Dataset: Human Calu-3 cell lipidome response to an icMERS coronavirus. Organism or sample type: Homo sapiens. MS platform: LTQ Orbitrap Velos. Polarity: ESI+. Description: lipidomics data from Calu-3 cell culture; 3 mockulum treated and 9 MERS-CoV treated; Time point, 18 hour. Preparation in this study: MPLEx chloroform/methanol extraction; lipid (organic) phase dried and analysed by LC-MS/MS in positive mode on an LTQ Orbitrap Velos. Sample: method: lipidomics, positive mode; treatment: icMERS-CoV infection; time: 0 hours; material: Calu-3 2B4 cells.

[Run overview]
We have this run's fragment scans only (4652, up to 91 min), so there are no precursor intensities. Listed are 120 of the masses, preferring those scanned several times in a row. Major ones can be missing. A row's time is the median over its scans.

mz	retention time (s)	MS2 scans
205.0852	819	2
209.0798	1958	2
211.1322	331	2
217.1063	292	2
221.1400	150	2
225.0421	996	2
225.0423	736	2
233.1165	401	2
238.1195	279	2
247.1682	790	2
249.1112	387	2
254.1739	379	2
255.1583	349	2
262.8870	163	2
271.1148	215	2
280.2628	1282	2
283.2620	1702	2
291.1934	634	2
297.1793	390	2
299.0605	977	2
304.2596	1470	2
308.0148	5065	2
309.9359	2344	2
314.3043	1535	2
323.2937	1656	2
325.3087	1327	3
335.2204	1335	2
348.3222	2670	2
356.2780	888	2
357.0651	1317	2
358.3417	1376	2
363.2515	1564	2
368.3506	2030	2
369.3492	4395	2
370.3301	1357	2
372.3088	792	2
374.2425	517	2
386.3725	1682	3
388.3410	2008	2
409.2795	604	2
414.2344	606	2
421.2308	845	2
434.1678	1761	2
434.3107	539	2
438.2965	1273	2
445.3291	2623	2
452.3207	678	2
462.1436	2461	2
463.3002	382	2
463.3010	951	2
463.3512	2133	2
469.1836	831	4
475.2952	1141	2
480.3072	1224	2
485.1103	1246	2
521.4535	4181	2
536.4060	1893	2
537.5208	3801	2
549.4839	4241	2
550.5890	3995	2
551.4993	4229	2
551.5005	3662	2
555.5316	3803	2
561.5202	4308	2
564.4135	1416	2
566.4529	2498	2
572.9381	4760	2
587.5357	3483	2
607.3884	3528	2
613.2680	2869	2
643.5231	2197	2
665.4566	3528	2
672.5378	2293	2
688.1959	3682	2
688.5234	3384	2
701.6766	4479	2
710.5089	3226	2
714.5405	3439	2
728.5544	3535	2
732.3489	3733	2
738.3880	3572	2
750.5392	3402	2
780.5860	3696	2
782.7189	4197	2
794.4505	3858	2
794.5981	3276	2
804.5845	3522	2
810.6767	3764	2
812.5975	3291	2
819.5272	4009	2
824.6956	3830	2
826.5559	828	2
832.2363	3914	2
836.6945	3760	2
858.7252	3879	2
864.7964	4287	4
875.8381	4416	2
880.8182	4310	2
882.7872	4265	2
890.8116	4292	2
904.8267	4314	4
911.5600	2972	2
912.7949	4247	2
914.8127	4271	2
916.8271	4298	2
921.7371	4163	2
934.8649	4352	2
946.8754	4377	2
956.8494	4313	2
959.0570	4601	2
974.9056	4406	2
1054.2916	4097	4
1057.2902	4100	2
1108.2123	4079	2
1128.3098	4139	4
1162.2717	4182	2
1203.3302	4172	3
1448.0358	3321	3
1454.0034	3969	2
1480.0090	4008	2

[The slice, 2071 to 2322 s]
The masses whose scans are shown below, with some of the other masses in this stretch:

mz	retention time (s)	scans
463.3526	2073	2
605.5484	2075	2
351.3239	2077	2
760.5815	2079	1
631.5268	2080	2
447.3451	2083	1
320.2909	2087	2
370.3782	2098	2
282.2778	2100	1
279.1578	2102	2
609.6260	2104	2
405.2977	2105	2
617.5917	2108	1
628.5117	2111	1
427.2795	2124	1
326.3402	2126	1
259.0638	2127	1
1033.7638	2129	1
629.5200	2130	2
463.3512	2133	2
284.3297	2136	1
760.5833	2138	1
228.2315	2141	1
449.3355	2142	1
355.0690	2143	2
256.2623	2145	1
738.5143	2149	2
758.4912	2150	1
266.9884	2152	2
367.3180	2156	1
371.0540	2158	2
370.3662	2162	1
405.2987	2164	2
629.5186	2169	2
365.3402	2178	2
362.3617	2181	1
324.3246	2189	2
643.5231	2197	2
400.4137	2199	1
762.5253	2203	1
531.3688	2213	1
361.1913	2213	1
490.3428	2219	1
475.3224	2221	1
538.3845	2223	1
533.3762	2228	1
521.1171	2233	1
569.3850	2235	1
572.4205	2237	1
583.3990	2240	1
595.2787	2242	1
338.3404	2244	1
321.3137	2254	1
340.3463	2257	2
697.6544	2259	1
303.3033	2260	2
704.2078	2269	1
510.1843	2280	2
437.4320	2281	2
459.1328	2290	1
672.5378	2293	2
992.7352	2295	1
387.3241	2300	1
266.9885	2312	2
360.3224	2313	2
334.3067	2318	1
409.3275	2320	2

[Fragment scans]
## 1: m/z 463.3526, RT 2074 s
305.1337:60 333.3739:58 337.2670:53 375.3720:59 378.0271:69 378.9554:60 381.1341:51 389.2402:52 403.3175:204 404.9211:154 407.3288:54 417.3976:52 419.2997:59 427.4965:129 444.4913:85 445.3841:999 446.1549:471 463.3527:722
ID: Best ion formula, uncertain: C27H47N2O4+. A better scan would help confirm this. Much of the strong signal is not assigned to this ion.

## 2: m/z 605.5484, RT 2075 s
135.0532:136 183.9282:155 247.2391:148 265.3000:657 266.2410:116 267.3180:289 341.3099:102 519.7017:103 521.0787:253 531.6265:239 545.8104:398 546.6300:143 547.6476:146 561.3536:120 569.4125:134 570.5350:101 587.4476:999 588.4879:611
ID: Composition C39H73O4+; not identified further. A better scan would help confirm this.

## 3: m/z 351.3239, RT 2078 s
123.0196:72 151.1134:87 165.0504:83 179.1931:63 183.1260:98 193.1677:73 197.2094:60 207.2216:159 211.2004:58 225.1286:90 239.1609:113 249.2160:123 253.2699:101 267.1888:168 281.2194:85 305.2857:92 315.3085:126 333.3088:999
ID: Composition C23H43O2+; not identified further. A better scan would help confirm this.

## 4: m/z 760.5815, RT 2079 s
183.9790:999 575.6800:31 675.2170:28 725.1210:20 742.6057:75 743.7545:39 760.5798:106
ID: Likely the lipid PC 34:1 (C42H82NO8P, [M+H]+).

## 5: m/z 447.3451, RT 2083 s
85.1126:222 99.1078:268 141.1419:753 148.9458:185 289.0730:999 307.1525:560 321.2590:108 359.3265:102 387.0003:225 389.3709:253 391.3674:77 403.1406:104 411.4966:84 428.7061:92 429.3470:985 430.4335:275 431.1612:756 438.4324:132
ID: Best ion formula, uncertain: C28H47O4+. A better scan would help confirm this. Much of the strong signal is not assigned to this ion.

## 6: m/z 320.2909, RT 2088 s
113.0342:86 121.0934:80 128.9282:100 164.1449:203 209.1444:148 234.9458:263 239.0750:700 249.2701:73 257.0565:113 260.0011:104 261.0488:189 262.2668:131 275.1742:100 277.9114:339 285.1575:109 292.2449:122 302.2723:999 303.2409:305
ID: Best ion formula, uncertain: C19H39NNaO+. Another ion of the same compound would help confirm this. Much of the strong signal is not assigned to this ion.

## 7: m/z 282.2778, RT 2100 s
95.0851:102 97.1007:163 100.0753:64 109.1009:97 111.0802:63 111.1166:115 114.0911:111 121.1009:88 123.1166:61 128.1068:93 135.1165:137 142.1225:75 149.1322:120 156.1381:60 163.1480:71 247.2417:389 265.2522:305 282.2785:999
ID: Tentatively the lipid FA 18:1 amide (C18H35NO, [M+H]+).
Peak formulas, by exact mass:
- 95.0851 = C7H11+ (C11H25NO lost)
- 97.1007 = C7H13+ (C11H23NO lost)
- 100.0753 = C5H10NO+ (C13H26 lost)
- 109.1009 = C8H13+ (C10H23NO lost)
- 111.0802 = C7H11O+ (C11H25N lost)
- 111.1166 = C8H15+ (C10H21NO lost)
- 114.0911 = C6H12NO+ (C12H24 lost)
- 121.1009 = C9H13+
- 123.1166 = C9H15+ (C9H21NO lost)
- 128.1068 = C7H14NO+ (C11H22 lost)
- 135.1165 = C10H15+
- 142.1225 = C8H16NO+ (C10H20 lost)
- 149.1322 = C11H17+
- 156.1381 = C9H18NO+ (C9H18 lost)
- 247.2417 = C18H31+ (H2O + NH3 lost)
- 265.2522 = C18H33O+ (NH3 lost)
- 282.2785 = precursor

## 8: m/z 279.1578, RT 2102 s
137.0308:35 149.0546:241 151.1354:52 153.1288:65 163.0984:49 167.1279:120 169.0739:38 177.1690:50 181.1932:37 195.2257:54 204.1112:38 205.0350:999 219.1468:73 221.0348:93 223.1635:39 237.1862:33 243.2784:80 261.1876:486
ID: Composition C16H23O4+; not identified further. A better scan would help confirm this. Much of the strong signal is not assigned to this ion.

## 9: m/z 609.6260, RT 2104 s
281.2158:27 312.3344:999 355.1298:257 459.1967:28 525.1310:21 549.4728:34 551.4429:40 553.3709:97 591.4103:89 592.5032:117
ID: Likely siloxane background ion. A better scan would help confirm this.

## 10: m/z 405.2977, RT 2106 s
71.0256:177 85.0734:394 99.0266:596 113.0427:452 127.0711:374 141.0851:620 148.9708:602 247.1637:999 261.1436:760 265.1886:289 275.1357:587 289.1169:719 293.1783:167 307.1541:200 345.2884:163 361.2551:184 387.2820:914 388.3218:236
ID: Best ion formula, uncertain: C25H41O4+. A better scan would help confirm this. Much of the strong signal is not assigned to this ion.

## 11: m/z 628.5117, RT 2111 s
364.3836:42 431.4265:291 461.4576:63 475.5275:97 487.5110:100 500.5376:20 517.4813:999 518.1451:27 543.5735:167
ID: Likely inorganic or metal-containing ion. A better scan would help confirm this.

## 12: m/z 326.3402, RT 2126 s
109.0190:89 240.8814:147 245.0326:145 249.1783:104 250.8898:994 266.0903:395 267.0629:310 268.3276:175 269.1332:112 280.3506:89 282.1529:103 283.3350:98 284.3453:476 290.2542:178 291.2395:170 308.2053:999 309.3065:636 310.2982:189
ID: Composition C21H44NO+; not identified further. A better scan would help confirm this.

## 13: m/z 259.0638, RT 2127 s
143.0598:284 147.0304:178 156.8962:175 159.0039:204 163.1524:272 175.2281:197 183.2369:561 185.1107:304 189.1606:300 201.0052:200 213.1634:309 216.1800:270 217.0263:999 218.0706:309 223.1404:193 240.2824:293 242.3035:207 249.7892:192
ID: By mass alone: 143.0598 C9H7N2+. No confident formula. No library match.

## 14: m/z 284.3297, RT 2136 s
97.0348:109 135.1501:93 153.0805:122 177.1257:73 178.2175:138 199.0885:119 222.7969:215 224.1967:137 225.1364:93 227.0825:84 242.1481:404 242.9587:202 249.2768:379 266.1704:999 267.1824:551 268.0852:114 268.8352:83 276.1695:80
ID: Best ion formula, uncertain: C19H42N+. Much of the strong signal is not assigned to this ion.

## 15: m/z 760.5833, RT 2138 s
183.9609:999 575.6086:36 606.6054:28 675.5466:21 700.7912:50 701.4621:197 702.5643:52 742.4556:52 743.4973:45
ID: Best ion formula, uncertain: C42H83NO8P+. A better scan would help confirm this. Much of the strong signal is not assigned to this ion.

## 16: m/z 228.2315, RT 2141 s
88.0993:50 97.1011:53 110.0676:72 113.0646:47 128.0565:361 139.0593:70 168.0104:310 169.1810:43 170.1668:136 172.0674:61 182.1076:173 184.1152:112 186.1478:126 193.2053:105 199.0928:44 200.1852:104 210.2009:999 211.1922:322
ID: Best ion formula, uncertain: C14H30NO+. Much of the strong signal is not assigned to this ion.

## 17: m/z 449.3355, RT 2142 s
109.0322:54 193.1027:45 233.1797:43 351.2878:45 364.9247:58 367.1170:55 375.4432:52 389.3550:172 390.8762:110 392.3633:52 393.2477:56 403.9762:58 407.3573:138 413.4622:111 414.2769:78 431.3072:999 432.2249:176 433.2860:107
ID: Best ion formula, uncertain: C26H45N2O4+. A better scan would help confirm this.

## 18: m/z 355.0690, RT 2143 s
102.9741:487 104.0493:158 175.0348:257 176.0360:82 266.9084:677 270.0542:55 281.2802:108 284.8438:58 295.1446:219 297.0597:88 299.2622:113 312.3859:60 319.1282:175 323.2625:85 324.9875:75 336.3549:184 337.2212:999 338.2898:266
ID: Likely siloxane background ion. A better scan would help confirm this.

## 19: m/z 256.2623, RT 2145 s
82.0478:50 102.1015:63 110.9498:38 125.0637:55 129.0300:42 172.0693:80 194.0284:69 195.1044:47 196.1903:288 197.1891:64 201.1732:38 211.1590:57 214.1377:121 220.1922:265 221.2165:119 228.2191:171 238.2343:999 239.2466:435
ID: Best ion formula, uncertain: C16H34NO+. Much of the strong signal is not assigned to this ion.

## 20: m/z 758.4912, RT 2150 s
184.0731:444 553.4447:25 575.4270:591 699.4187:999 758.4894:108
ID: Tentatively the lipid PC 30:1;O2 (C38H74NO10P, [M+Na]+).
Peak formulas, by exact mass:
- 699.4187 = C35H65NaO10P+ (C3H9N lost)
- 758.4894 = precursor

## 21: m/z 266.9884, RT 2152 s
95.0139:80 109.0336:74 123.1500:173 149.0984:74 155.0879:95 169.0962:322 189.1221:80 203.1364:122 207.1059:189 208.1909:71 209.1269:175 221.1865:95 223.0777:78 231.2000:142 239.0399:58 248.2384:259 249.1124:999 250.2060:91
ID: Likely inorganic or metal-containing ion. A better scan would help confirm this.

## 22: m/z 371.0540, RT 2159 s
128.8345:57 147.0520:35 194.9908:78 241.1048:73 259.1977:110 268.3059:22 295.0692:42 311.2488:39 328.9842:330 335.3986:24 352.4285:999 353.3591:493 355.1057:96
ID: Likely metal adduct ion. A better scan would help confirm this.

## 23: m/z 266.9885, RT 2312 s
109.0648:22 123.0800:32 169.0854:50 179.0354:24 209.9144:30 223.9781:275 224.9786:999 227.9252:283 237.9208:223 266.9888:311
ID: Likely inorganic or metal-containing ion.

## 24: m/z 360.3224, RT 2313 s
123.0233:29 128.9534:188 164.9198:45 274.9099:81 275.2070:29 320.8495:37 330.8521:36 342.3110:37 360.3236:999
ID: Best ion formula, uncertain: C22H43NNaO+. Another ion of the same compound would help confirm this.

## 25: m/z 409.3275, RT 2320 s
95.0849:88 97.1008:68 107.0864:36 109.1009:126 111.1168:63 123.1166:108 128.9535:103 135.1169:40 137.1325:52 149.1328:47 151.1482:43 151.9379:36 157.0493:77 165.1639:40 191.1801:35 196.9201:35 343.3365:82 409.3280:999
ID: Best ion formula, uncertain: C25H45O4+.
Peak formulas, by exact mass:
- 95.0849 = C7H11+
- 97.1008 = C7H13+
- 109.1009 = C8H13+
- 111.1168 = C8H15+
- 123.1166 = C9H15+
- 135.1169 = C10H15+
- 137.1325 = C10H17+
- 149.1328 = C11H17+
- 151.1482 = C11H19+
- 157.0493 = C7H9O4+
- 165.1639 = C12H21+
- 191.1801 = C14H23+
- 409.3280 = precursor

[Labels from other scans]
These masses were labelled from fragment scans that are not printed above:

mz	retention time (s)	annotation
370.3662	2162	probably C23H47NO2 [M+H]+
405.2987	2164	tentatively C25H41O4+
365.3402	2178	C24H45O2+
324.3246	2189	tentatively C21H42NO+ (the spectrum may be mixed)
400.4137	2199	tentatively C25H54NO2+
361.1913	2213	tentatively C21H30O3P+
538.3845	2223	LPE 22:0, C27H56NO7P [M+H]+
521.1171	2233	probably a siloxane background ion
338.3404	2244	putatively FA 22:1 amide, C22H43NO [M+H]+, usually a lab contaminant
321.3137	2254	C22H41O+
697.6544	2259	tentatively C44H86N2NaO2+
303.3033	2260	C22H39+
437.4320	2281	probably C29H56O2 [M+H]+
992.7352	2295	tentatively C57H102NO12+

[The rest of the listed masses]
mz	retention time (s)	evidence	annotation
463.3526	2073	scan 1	tentatively C27H47N2O4+ (the spectrum may be mixed)
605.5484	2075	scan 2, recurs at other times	probably C39H73O4+ (perhaps background, or a peak's tail)
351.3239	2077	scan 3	probably C23H43O2+
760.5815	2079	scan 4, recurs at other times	likely PC 34:1, C42H82NO8P [M+H]+ (perhaps background, or a peak's tail)
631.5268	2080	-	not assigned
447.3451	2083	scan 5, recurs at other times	tentatively C28H47O4+ (the spectrum may be mixed) (perhaps background, or a peak's tail)
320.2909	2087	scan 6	tentatively C19H39NNaO+ (the spectrum may be mixed)
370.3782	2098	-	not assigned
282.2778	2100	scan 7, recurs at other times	tentatively FA 18:1 amide, C18H35NO [M+H]+, usually a lab contaminant (perhaps background, or a peak's tail)
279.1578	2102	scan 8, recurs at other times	probably C16H23O4+ (the spectrum may be mixed) (perhaps background, or a peak's tail)
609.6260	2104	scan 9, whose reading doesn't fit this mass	not assigned
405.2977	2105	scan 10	tentatively C25H41O4+ (the spectrum may be mixed)
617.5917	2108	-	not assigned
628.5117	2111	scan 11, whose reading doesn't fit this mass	not assigned
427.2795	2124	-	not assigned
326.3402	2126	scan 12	probably C21H44NO+
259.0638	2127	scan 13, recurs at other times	not assigned (perhaps background, or a peak's tail)
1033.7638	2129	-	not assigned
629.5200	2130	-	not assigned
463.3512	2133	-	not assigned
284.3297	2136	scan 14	tentatively C19H42N+ (the spectrum may be mixed)
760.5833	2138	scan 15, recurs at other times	tentatively C42H83NO8P+ (the spectrum may be mixed) (perhaps background, or a peak's tail)
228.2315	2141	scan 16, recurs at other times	tentatively C14H30NO+ (the spectrum may be mixed) (perhaps background, or a peak's tail)
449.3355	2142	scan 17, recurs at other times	tentatively C26H45N2O4+ (perhaps background, or a peak's tail)
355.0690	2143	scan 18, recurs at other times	probably a siloxane background ion (perhaps background, or a peak's tail)
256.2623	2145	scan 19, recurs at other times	tentatively C16H34NO+ (the spectrum may be mixed) (perhaps background, or a peak's tail)
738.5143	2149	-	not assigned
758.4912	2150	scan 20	tentatively PC 30:1;O2, C38H74NO10P [M+Na]+
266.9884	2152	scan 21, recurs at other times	probably an inorganic or metal-containing ion (perhaps background, or a peak's tail)
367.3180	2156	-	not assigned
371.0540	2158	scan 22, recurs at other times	probably a metal adduct ion (perhaps background, or a peak's tail)
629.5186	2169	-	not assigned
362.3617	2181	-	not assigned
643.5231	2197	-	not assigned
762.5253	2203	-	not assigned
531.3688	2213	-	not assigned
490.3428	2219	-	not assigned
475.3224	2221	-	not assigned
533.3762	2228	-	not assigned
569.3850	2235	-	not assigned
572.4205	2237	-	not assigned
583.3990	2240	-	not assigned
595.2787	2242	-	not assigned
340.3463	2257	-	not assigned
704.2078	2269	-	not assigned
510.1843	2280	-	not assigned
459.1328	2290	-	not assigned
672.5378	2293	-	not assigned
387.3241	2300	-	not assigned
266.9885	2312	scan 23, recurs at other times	probably an inorganic or metal-containing ion (perhaps background, or a peak's tail)
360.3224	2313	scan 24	tentatively C22H43NNaO+
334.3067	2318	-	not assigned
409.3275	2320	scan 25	tentatively C25H45O4+